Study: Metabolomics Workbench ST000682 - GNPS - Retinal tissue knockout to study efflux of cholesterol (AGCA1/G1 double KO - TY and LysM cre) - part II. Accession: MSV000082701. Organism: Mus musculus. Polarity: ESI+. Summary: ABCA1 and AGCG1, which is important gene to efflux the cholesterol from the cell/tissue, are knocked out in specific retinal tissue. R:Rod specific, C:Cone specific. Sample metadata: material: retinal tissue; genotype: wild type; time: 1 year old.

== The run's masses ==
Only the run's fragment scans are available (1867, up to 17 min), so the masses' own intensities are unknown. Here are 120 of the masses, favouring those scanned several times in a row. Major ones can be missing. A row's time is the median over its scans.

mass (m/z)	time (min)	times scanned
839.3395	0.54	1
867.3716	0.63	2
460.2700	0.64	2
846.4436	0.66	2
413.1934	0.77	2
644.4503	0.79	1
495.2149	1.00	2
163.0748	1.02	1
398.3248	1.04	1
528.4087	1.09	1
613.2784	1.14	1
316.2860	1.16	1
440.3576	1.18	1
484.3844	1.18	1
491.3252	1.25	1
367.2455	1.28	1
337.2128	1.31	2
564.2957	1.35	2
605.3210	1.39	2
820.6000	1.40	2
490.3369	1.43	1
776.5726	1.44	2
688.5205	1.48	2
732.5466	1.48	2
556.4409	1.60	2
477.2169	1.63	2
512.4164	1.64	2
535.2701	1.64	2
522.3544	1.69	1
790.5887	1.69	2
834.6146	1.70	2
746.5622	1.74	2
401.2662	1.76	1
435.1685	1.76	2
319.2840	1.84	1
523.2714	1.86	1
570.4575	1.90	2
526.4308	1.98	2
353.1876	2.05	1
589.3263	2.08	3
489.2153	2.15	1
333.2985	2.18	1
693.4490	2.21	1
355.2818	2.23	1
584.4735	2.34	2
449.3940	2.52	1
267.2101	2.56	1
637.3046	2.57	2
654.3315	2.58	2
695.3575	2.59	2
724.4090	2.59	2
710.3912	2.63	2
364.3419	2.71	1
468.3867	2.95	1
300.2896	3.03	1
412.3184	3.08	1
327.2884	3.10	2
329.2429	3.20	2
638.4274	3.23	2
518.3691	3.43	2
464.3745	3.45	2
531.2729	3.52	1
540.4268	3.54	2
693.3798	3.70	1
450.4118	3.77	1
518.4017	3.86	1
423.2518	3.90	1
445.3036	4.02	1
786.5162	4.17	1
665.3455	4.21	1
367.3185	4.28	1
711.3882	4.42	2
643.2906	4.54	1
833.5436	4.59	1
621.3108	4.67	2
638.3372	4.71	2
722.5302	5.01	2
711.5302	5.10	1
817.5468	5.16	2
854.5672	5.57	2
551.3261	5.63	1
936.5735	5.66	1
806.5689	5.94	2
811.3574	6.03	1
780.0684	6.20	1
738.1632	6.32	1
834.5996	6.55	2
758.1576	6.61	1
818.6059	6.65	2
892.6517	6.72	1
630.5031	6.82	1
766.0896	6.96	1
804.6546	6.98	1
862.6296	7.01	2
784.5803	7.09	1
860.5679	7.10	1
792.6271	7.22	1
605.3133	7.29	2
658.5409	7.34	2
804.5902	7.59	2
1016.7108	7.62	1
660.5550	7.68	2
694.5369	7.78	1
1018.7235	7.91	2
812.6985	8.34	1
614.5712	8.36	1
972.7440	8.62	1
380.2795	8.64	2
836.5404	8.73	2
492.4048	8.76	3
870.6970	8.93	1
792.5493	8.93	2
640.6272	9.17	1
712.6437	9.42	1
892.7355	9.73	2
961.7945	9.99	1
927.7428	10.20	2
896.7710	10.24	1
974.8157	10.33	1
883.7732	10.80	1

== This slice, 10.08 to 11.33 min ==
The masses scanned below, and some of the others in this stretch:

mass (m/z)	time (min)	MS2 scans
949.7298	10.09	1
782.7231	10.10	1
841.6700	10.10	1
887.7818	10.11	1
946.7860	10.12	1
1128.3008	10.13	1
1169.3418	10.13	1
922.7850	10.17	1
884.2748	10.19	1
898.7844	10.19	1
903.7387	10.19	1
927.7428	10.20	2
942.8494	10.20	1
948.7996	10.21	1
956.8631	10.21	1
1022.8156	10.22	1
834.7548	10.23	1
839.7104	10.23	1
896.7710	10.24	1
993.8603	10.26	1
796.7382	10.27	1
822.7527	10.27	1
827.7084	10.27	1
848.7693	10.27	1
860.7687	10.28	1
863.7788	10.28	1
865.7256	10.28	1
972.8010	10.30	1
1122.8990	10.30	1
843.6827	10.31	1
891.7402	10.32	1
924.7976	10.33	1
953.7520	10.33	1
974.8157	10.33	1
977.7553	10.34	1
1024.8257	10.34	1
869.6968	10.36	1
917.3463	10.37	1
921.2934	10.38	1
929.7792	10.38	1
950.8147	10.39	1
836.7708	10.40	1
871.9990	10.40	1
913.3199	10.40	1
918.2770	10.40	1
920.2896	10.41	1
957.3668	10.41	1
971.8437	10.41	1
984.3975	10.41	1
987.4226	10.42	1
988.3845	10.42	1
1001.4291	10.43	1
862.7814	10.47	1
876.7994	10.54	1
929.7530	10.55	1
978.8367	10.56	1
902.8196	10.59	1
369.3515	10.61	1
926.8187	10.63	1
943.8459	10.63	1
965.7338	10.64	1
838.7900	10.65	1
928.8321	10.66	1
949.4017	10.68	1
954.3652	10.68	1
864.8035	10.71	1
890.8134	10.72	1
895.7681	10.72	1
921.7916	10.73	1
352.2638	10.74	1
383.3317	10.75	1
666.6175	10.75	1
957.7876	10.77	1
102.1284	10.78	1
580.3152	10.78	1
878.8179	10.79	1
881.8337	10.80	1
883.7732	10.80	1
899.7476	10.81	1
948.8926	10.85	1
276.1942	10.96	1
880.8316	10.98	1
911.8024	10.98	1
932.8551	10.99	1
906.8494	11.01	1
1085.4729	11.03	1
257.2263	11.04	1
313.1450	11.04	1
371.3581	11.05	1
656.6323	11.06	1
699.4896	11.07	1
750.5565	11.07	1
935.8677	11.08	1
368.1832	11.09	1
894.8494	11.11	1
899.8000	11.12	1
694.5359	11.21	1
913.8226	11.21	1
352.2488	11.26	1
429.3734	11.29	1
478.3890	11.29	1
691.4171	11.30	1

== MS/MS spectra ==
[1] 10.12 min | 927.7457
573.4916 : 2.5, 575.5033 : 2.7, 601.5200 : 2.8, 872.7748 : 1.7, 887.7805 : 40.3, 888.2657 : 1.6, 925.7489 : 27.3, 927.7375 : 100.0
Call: Ion formula probably C59H100NaO6+. Another ion of the same compound would help confirm this.

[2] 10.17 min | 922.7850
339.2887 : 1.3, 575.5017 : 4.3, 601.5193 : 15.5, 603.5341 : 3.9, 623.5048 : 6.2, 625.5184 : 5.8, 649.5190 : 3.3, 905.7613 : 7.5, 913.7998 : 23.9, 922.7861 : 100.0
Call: triacylglycerol; TG 56:7; C59H100O6; [M+NH4]+.
Peak formulas, by exact mass: 339.2887 = C21H39O3+; 575.5017 = C37H67O4+; 601.5193 = C39H69O4+; 603.5341 = C39H71O4+; 623.5048 = C41H67O4+; 625.5184 = C41H69O4+; 649.5190 = C43H69O4+; 905.7613 = C59H101O6+ (NH3 lost); 922.7861 = precursor

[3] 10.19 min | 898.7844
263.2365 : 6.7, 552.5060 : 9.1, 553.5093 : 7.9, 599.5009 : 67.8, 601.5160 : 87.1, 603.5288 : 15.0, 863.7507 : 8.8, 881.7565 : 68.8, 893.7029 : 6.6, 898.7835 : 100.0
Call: Lipid: TG 54:5 (C57H100O6, [M+NH4]+).
Peak formulas, by exact mass: 263.2365 = C18H31O+; 599.5009 = C39H67O4+; 601.5160 = C39H69O4+; 863.7507 = C57H99O5+ (H2O + NH3 lost); 881.7565 = C57H101O6+ (NH3 lost); 898.7835 = precursor

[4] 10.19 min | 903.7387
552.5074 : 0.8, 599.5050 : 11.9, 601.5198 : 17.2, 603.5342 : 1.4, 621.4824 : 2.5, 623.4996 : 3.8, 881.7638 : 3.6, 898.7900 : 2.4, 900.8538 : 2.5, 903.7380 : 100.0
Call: Elutes with scan 3, and the two masses fit one molecule, C57H100O6, as [M+NH4]+ there and [M+Na]+ here. So this ion is probably C57H100NaO6+.
Peak formulas, by exact mass: 621.4824 = C39H66NaO4+; 623.4996 = C39H68NaO4+; 903.7380 = precursor

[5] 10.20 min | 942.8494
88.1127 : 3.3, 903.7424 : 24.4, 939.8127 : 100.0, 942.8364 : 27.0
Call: Ion formula probably C60H112NO6+. Some main peaks are unassigned, so the spectrum may be mixed.

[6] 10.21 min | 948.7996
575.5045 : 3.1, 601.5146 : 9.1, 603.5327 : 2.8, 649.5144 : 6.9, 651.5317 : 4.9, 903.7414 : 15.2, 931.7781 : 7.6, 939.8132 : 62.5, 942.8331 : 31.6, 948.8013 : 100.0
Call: Ion formula C61H106NO6+; adduct and structure open.

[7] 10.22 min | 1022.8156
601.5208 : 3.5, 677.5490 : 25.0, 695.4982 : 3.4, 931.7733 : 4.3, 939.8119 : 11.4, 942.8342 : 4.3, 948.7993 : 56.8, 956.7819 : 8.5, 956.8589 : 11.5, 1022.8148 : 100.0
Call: Ion formula probably C67H108NO6+.

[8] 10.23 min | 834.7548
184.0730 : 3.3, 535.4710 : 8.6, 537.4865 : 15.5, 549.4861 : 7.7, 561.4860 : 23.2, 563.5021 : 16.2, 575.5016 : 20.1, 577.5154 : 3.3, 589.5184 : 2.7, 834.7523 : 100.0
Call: [M+NH4]+ of TG 49:2, C52H96O6 (rule-based lipid annotation).
Peak formulas, by exact mass: 535.4710 = C34H63O4+; 537.4865 = C34H65O4+; 549.4861 = C35H65O4+; 561.4860 = C36H65O4+; 563.5021 = C36H67O4+; 575.5016 = C37H67O4+; 589.5184 = C38H69O4+; 834.7523 = precursor

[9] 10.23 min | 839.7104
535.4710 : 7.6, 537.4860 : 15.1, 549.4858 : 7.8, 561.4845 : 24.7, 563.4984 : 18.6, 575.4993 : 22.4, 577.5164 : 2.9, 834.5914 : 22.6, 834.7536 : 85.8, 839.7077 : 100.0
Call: Appears at about the same time as scan 8, and the two masses fit one molecule, C52H96O6, as [M+NH4]+ there and [M+Na]+ here. That would make the ion C52H96NaO6+.

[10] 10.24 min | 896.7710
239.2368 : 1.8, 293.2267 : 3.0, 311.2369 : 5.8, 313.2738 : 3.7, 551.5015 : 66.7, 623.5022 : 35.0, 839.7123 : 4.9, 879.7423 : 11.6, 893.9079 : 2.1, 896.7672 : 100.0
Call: triacylglycerol; TG 54:6; C57H98O6; [M+NH4]+.
Peak formulas, by exact mass: 293.2267 = C22H29+; 311.2369 = C22H31O+; 313.2738 = C19H37O3+; 551.5015 = C35H67O4+; 623.5022 = C41H67O4+; 839.7123 = C54H95O6+ (C3H7N lost); 879.7423 = C57H99O6+ (NH3 lost); 896.7672 = precursor

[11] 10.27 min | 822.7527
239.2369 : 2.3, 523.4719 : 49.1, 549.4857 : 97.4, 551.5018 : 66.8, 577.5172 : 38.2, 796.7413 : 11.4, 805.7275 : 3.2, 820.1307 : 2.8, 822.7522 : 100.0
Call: Level 3: TG 48:1 | C51H96O6 | [M+NH4]+.
Peak formulas, by exact mass: 523.4719 = C33H63O4+; 549.4857 = C35H65O4+; 551.5018 = C35H67O4+; 577.5172 = C37H69O4+; 796.7413 = C49H98NO6+ (C2H2 lost); 822.7522 = precursor

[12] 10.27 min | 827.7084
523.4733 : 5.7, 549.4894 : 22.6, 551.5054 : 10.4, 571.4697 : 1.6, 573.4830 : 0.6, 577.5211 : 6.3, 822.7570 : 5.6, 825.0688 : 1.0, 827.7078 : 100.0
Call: Comes out with scan 11, and the two masses fit one molecule, C51H96O6, as [M+NH4]+ there and [M+Na]+ here. That would make the ion C51H96NaO6+.
Peak formulas, by exact mass: 549.4894 = C35H65O4+; 551.5054 = C35H67O4+; 571.4697 = C35H64NaO4+; 577.5211 = C37H69O4+; 827.7078 = precursor

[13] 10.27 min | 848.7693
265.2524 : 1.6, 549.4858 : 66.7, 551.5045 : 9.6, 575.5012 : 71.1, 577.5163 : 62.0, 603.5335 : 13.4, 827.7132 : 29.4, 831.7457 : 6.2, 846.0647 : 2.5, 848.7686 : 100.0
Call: [M+NH4]+ of TG 50:2, C53H98O6 (rule-based lipid annotation). Only the total of carbons and double bonds is known.
Peak formulas, by exact mass: 549.4858 = C35H65O4+; 551.5045 = C35H67O4+; 575.5012 = C37H67O4+; 577.5163 = C37H69O4+; 603.5335 = C39H71O4+; 831.7457 = C53H99O6+ (NH3 lost); 848.7686 = precursor

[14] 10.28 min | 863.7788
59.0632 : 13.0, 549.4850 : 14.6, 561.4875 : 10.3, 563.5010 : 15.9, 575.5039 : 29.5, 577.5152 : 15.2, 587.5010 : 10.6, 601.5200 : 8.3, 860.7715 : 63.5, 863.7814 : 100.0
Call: Ion formula probably C53H103N2O6+. Another ion of the same compound would help confirm this. Confidence 0.72.
Peak formulas, by exact mass: 575.5039 = C37H67O4+; 577.5152 = C32H69N2O6+; 587.5010 = C33H67N2O6+; 863.7814 = precursor

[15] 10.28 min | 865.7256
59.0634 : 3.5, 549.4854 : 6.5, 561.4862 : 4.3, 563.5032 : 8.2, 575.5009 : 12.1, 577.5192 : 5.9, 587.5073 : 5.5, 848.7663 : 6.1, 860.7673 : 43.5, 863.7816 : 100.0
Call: Ion formula C54H98NaO6+; adduct and structure open. Another ion of the same compound would help confirm this. Some main peaks are unassigned, so the spectrum may be mixed.

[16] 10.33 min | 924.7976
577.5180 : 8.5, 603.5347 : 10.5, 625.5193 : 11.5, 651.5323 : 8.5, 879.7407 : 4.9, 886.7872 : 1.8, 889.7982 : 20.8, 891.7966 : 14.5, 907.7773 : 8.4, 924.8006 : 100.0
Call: Lipid: TG 56:6 (C59H102O6, [M+NH4]+).
Peak formulas, by exact mass: 577.5180 = C37H69O4+; 603.5347 = C39H71O4+; 625.5193 = C41H69O4+; 651.5323 = C43H71O4+; 879.7407 = C57H99O6+ (C2H7N lost); 886.7872 = C56H104NO6+ (C3H2 lost); 907.7773 = C59H103O6+ (NH3 lost); 924.8006 = precursor

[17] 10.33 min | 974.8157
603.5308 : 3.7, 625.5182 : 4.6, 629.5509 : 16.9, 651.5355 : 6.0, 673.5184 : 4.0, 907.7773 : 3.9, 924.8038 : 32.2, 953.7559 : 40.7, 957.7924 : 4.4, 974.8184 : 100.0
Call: Ion formula C63H108NO6+; adduct and structure open. Confidence 0.99. Likely class: Glycerolipids.
Peak formulas, by exact mass: 625.5182 = C41H69O4+; 629.5509 = C41H73O4+; 651.5355 = C43H71O4+; 673.5184 = C45H69O4+; 907.7773 = C59H103O6+ (C4H5N lost); 924.8038 = C59H106NO6+ (C4H2 lost); 957.7924 = C63H105O6+ (NH3 lost); 974.8184 = precursor

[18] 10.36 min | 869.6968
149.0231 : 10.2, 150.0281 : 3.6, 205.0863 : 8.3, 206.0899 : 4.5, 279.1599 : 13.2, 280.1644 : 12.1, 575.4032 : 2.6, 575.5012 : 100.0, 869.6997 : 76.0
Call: Elutes with scan 13, and together they fit one molecule, C53H98O6, as [M+NH4]+ there and [M+K]+ here. That would make the ion C53H98KO6+.
Peak formulas, by exact mass: 149.0231 = C8H5O3+; 205.0863 = C12H13O3+; 279.1599 = C16H23O4+; 575.5012 = C37H67O4+; 869.6997 = precursor

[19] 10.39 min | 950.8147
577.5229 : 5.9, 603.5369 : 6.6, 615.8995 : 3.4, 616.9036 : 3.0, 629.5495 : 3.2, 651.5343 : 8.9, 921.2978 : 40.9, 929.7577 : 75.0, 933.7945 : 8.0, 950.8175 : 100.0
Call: Ion formula C61H108NO6+; adduct and structure open. Some main peaks are unassigned, so the spectrum may be mixed.

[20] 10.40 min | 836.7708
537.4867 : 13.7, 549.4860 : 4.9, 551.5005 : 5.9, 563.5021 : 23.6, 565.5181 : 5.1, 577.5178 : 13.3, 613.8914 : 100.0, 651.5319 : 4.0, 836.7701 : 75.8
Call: triacylglycerol; TG 49:1; C52H98O6; [M+NH4]+. Sum composition; the individual chains are not resolved.
Peak formulas, by exact mass: 537.4867 = C34H65O4+; 549.4860 = C35H65O4+; 563.5021 = C36H67O4+; 565.5181 = C36H69O4+; 577.5178 = C37H69O4+; 836.7701 = precursor

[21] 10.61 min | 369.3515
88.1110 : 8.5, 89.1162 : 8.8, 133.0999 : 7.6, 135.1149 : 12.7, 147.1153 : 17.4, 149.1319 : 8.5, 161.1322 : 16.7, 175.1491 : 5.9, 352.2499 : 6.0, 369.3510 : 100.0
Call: Ion formula C27H45+; adduct and structure open.

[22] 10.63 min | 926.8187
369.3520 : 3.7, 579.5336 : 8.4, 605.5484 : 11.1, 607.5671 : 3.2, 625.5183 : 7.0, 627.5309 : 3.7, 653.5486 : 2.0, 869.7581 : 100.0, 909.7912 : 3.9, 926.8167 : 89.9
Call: Ion formula probably C59H108NO6+.
Peak formulas, by exact mass: 579.5336 = C37H71O4+; 605.5484 = C39H73O4+; 625.5183 = C41H69O4+; 869.7581 = C56H101O6+ (C3H7N lost); 926.8167 = precursor

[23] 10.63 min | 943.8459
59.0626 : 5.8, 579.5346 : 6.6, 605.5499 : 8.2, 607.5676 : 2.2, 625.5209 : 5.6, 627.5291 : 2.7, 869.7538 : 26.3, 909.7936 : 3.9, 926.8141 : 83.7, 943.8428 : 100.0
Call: Ion formula probably C59H111N2O6+. Another ion of the same compound would help confirm this. Confidence 0.52.
Peak formulas, by exact mass: 579.5346 = C37H71O4+; 926.8141 = C59H108NO6+ (NH3 lost); 943.8428 = precursor

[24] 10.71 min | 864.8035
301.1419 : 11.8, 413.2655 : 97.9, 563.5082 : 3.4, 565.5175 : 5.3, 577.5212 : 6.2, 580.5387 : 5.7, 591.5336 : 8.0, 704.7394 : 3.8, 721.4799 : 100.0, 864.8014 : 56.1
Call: Ion formula C54H106NO6+; adduct and structure open. A better scan would help confirm this.

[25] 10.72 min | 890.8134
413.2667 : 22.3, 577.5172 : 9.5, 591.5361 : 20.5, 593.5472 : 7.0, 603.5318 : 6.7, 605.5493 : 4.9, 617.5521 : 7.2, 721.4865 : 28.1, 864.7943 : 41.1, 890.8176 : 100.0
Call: [M+NH4]+ of TG 53:2, C56H104O6 (rule-based lipid annotation).
Peak formulas, by exact mass: 577.5172 = C37H69O4+; 591.5361 = C38H71O4+; 603.5318 = C39H71O4+; 605.5493 = C39H73O4+; 617.5521 = C40H73O4+; 890.8176 = precursor

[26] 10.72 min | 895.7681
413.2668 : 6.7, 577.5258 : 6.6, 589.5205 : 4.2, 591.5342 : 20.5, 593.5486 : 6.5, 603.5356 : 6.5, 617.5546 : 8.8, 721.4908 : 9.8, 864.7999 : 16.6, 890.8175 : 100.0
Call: Comes out with scan 25, and together they fit one molecule, C56H104O6, as [M+NH4]+ there and [M+Na]+ here. So this ion is probably C56H104NaO6+.

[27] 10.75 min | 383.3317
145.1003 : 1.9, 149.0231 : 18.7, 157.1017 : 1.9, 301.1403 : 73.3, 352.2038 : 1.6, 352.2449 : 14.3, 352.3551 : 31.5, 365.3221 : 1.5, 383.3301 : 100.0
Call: Ion formula C27H43O+; adduct and structure open. May be an in-source fragment. Some main peaks are unassigned, so the spectrum may be mixed.

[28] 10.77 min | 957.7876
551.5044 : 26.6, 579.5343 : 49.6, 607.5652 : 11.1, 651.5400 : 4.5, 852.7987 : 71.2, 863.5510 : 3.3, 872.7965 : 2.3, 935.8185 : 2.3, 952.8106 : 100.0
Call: Ion formula probably C61H106NaO6+. Another ion of the same compound would help confirm this. Confidence 0.75.
Peak formulas, by exact mass: 852.7987 = C57H104O4+•

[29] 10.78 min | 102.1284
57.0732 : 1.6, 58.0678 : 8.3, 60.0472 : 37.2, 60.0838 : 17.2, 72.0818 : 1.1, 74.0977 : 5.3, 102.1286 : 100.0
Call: Ion formula probably C6H16N+.

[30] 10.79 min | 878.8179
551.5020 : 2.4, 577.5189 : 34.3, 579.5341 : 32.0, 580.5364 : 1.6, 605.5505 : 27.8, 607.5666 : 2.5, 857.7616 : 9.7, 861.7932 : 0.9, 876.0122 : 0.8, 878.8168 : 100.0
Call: Level 3: TG 52:1 | C55H104O6 | [M+NH4]+.
Peak formulas, by exact mass: 551.5020 = C35H67O4+; 577.5189 = C37H69O4+; 579.5341 = C37H71O4+; 605.5505 = C39H73O4+; 607.5666 = C39H75O4+; 878.8168 = precursor

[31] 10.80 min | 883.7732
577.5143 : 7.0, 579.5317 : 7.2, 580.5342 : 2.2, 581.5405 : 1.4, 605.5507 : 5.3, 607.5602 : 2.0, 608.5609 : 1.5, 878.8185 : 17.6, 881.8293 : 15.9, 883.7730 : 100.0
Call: Appears at about the same time as scan 30, and the two masses fit one molecule, C55H104O6, as [M+NH4]+ there and [M+Na]+ here. The ion is then C55H104NaO6+.

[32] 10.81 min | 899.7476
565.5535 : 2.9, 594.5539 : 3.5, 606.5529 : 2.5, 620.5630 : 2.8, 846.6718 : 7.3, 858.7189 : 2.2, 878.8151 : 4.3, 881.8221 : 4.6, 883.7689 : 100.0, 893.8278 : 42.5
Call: Comes out with scan 30, and the two masses fit one molecule, C55H104O6, as [M+NH4]+ there and [M+K]+ here. So this ion is probably C55H104KO6+.

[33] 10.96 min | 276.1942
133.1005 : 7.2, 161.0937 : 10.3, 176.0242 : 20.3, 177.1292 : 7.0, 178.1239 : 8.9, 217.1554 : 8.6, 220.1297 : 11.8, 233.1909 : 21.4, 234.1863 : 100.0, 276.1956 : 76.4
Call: Ion formula probably C17H26NO2+. Confidence 0.55.
Peak formulas, by exact mass: 133.1005 = C10H13+; 178.1239 = C11H16NO+ (C6H10O lost); 233.1909 = C16H25O+ (HNCO lost); 234.1863 = C15H24NO+ (C2H2O lost); 276.1956 = precursor

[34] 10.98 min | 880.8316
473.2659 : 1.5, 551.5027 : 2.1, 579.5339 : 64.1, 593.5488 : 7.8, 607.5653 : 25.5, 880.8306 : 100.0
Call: [M+NH4]+ of TG 52:0, C55H106O6 (rule-based lipid annotation).
Peak formulas, by exact mass: 579.5339 = C37H71O4+; 593.5488 = C38H73O4+; 607.5653 = C39H75O4+; 880.8306 = precursor

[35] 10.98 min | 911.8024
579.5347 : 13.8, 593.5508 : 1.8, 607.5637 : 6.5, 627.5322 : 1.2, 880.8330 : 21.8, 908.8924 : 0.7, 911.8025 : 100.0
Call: Ion formula probably C57H108NaO6+.

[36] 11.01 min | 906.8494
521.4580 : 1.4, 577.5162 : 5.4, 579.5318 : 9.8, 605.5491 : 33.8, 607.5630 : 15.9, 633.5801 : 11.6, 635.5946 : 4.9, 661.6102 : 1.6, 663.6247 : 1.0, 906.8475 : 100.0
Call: triacylglycerol; TG 54:1; C57H108O6; [M+NH4]+. Sum composition; the individual chains are not resolved.
Peak formulas, by exact mass: 521.4580 = C33H61O4+; 577.5162 = C37H69O4+; 579.5318 = C37H71O4+; 605.5491 = C39H73O4+; 607.5630 = C39H75O4+; 633.5801 = C41H77O4+; 635.5946 = C41H79O4+; 661.6102 = C43H81O4+; 906.8475 = precursor

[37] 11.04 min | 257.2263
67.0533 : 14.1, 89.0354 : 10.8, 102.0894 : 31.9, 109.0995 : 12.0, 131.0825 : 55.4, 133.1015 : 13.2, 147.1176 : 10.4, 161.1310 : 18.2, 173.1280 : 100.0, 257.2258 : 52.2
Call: Ion formula probably C19H29+. The call may need more than this one scan. Some main peaks are unassigned, so the spectrum may be mixed.

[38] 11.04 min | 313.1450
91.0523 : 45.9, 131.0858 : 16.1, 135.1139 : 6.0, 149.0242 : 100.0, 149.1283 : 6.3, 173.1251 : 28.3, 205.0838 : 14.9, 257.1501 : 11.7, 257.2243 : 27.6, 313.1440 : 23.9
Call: Ion formula C19H21O4+; adduct and structure open. A better scan would help confirm this.

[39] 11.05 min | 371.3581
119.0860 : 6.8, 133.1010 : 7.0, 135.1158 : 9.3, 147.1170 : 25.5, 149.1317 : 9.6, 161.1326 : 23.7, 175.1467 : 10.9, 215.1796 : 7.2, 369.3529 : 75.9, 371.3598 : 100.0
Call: Fragments with one fitting formula: 161.1326 C12H17+, 147.1170 C11H15+, 133.1010 C10H13+, 119.0860 C9H11+.

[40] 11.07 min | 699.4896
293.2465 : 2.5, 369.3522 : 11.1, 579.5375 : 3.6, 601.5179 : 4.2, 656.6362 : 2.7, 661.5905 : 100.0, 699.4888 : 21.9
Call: Ion formula C37H73NaO8P+; adduct and structure open. A better scan would help confirm this. Some main peaks are unassigned, so the spectrum may be mixed.

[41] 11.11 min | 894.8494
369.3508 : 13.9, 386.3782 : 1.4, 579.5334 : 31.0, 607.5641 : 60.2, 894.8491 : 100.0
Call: Level 3: TG 53:0 | C56H108O6 | [M+NH4]+.
Peak formulas, by exact mass: 369.3508 = C27H45+; 579.5334 = C37H71O4+; 607.5641 = C39H75O4+; 894.8491 = precursor

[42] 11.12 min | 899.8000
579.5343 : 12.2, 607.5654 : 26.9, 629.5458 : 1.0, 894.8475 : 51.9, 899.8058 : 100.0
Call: Comes out with scan 41, and together they fit one molecule, C56H108O6, as [M+NH4]+ there and [M+Na]+ here. The ion is then C56H108NaO6+.

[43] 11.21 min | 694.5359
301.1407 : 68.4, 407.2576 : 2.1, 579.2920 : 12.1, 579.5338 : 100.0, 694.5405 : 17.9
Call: Ion formula C37H77NO8P+; adduct and structure open.

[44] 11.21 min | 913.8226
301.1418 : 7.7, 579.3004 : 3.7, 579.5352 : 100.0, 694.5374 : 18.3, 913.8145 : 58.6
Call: Ion formula probably C57H110NaO6+.

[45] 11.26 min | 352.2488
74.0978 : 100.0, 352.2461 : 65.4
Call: Ion formula probably C20H34NO4+. A better scan would help confirm this.

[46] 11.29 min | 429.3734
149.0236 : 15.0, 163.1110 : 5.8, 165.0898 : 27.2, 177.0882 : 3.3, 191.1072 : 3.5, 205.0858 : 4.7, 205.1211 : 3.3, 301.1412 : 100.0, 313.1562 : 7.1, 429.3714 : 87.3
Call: Ion formula probably C29H49O2+. A better scan would help confirm this.

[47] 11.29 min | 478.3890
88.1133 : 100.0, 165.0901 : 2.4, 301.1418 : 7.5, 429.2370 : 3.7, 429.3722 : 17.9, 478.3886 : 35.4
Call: Ion formula probably C29H52NO4+.

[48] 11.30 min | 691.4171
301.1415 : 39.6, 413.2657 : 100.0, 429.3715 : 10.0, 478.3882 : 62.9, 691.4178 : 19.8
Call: Ion formula probably C40H60NaO8+. A better scan would help confirm this. Confidence 0.86.
Peak formulas, by exact mass: 301.1415 = C16H22NaO4+; 413.2657 = C24H38NaO4+; 691.4178 = precursor

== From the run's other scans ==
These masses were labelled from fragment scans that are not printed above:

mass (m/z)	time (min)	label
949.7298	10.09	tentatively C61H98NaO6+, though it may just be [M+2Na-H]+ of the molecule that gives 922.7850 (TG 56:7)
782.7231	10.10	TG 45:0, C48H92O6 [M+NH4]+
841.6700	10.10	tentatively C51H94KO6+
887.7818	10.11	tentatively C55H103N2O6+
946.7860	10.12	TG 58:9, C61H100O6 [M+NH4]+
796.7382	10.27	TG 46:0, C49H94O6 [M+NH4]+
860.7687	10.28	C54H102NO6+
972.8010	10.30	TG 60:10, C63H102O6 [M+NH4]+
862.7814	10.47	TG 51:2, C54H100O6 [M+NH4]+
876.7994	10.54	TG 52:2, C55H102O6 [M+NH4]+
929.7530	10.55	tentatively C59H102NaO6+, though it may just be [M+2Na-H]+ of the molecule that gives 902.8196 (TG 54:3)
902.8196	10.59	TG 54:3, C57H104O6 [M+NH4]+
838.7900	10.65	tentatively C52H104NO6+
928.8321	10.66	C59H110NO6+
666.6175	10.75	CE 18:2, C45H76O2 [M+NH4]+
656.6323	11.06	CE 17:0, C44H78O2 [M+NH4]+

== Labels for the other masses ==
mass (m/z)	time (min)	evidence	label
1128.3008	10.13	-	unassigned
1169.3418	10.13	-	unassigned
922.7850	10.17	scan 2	TG 56:7, C59H100O6 [M+NH4]+
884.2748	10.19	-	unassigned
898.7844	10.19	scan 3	TG 54:5, C57H100O6 [M+NH4]+
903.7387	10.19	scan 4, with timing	probably [M+Na]+ of the molecule that gives 898.7844 (TG 54:5)
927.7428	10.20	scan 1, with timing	probably [M+Na]+ of the molecule that gives 922.7850 (TG 56:7)
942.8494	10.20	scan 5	tentatively C60H112NO6+ (the spectrum may be mixed)
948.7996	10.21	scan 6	probably C61H106NO6+
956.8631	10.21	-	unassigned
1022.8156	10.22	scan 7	tentatively C67H108NO6+
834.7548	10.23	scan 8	TG 49:2, C52H96O6 [M+NH4]+
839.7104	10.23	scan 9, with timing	probably [M+Na]+ of the molecule that gives 834.7548 (TG 49:2)
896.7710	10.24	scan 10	TG 54:6, C57H98O6 [M+NH4]+
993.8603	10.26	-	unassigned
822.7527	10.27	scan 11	TG 48:1, C51H96O6 [M+NH4]+
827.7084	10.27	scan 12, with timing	probably [M+Na]+ of the molecule that gives 822.7527 (TG 48:1)
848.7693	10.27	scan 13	TG 50:2, C53H98O6 [M+NH4]+
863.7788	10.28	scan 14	tentatively C53H103N2O6+
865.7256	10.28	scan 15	probably C54H98NaO6+ (the spectrum may be mixed)
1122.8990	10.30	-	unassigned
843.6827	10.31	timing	probably [M+K]+ of the molecule that gives 822.7527 (TG 48:1)
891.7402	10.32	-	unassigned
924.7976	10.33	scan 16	TG 56:6, C59H102O6 [M+NH4]+
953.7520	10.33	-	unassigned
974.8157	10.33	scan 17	C63H108NO6+
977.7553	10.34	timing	probably [M+Na]+ of the molecule that gives 972.8010 (TG 60:10)
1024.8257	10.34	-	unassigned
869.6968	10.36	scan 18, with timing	probably [M+K]+ of the molecule that gives 848.7693 (TG 50:2)
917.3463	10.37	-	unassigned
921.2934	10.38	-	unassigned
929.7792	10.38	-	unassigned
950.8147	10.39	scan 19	probably C61H108NO6+ (the spectrum may be mixed)
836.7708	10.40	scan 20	TG 49:1, C52H98O6 [M+NH4]+
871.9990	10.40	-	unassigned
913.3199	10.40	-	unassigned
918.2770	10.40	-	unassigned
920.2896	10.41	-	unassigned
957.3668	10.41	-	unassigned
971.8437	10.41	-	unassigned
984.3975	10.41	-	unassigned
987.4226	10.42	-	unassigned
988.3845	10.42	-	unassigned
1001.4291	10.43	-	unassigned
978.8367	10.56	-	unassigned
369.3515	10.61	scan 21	probably C27H45+
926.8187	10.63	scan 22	tentatively C59H108NO6+
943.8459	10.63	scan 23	tentatively C59H111N2O6+
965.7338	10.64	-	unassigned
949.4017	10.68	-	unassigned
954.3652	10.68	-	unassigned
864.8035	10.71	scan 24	probably C54H106NO6+
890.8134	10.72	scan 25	TG 53:2, C56H104O6 [M+NH4]+
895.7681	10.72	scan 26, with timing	probably [M+Na]+ of the molecule that gives 890.8134 (TG 53:2)
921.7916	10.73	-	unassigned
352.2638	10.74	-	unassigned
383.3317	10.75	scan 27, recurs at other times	probably C27H43O+ (the spectrum may be mixed) (perhaps background, or a peak's tail)
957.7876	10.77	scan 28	tentatively C61H106NaO6+
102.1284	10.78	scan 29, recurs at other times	tentatively C6H16N+ (perhaps background, or a peak's tail)
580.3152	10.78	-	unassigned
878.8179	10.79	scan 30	TG 52:1, C55H104O6 [M+NH4]+
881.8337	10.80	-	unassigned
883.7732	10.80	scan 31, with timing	probably [M+Na]+ of the molecule that gives 878.8179 (TG 52:1)
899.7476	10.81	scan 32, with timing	probably [M+K]+ of the molecule that gives 878.8179 (TG 52:1)
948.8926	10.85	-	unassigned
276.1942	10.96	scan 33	tentatively C17H26NO2+
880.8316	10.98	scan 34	TG 52:0, C55H106O6 [M+NH4]+
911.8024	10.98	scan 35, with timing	probably [M+Na]+ of the molecule that gives 906.8494 (TG 54:1)
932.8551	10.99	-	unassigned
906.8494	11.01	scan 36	TG 54:1, C57H108O6 [M+NH4]+
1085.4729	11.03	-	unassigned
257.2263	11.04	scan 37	tentatively C19H29+ (the spectrum may be mixed)
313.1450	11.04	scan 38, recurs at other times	probably C19H21O4+ (perhaps background, or a peak's tail)
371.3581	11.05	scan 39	unassigned
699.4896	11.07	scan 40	probably C37H73NaO8P+ (the spectrum may be mixed)
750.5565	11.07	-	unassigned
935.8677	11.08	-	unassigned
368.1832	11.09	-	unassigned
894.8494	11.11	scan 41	TG 53:0, C56H108O6 [M+NH4]+
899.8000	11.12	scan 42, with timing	probably [M+Na]+ of the molecule that gives 894.8494 (TG 53:0)
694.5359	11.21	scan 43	probably C37H77NO8P+
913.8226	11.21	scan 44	tentatively C57H110NaO6+
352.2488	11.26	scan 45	tentatively C20H34NO4+
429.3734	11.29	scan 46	tentatively C29H49O2+
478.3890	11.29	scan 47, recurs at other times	tentatively C29H52NO4+ (perhaps background, or a peak's tail)
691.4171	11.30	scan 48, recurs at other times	tentatively C40H60NaO8+ (perhaps background, or a peak's tail)

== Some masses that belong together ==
- At 10.17 min, 2 masses probably come from one molecule, TG 56:7 (C59H100O6): 922.7850 [M+NH4]+ and 927.7428 [M+Na]+.
- At 10.19 min, 2 masses probably come from one molecule, TG 54:5 (C57H100O6): 898.7844 [M+NH4]+ and 903.7387 [M+Na]+.
- At 10.23 min, 2 masses probably come from one molecule, TG 49:2 (C52H96O6): 834.7548 [M+NH4]+ and 839.7104 [M+Na]+.
- At 10.27 min, 3 masses probably come from one molecule, TG 48:1 (C51H96O6): 822.7527 [M+NH4]+, 827.7084 [M+Na]+ and 843.6827 [M+K]+.
- At 10.27 min, 2 masses probably come from one molecule, TG 50:2 (C53H98O6): 848.7693 [M+NH4]+ and 869.6968 [M+K]+.
- At 10.30 min, 2 masses probably come from one molecule, TG 60:10 (C63H102O6): 972.8010 [M+NH4]+ and 977.7553 [M+Na]+.
- At 10.72 min, 2 masses probably come from one molecule, TG 53:2 (C56H104O6): 890.8134 [M+NH4]+ and 895.7681 [M+Na]+.
- At 10.79 min, 3 masses probably come from one molecule, TG 52:1 (C55H104O6): 878.8179 [M+NH4]+, 883.7732 [M+Na]+ and 899.7476 [M+K]+.
- At 11.01 min, 2 masses probably come from one molecule, TG 54:1 (C57H108O6): 906.8494 [M+NH4]+ and 911.8024 [M+Na]+.
- At 11.11 min, 2 masses probably come from one molecule, TG 53:0 (C56H108O6): 894.8494 [M+NH4]+ and 899.8000 [M+Na]+.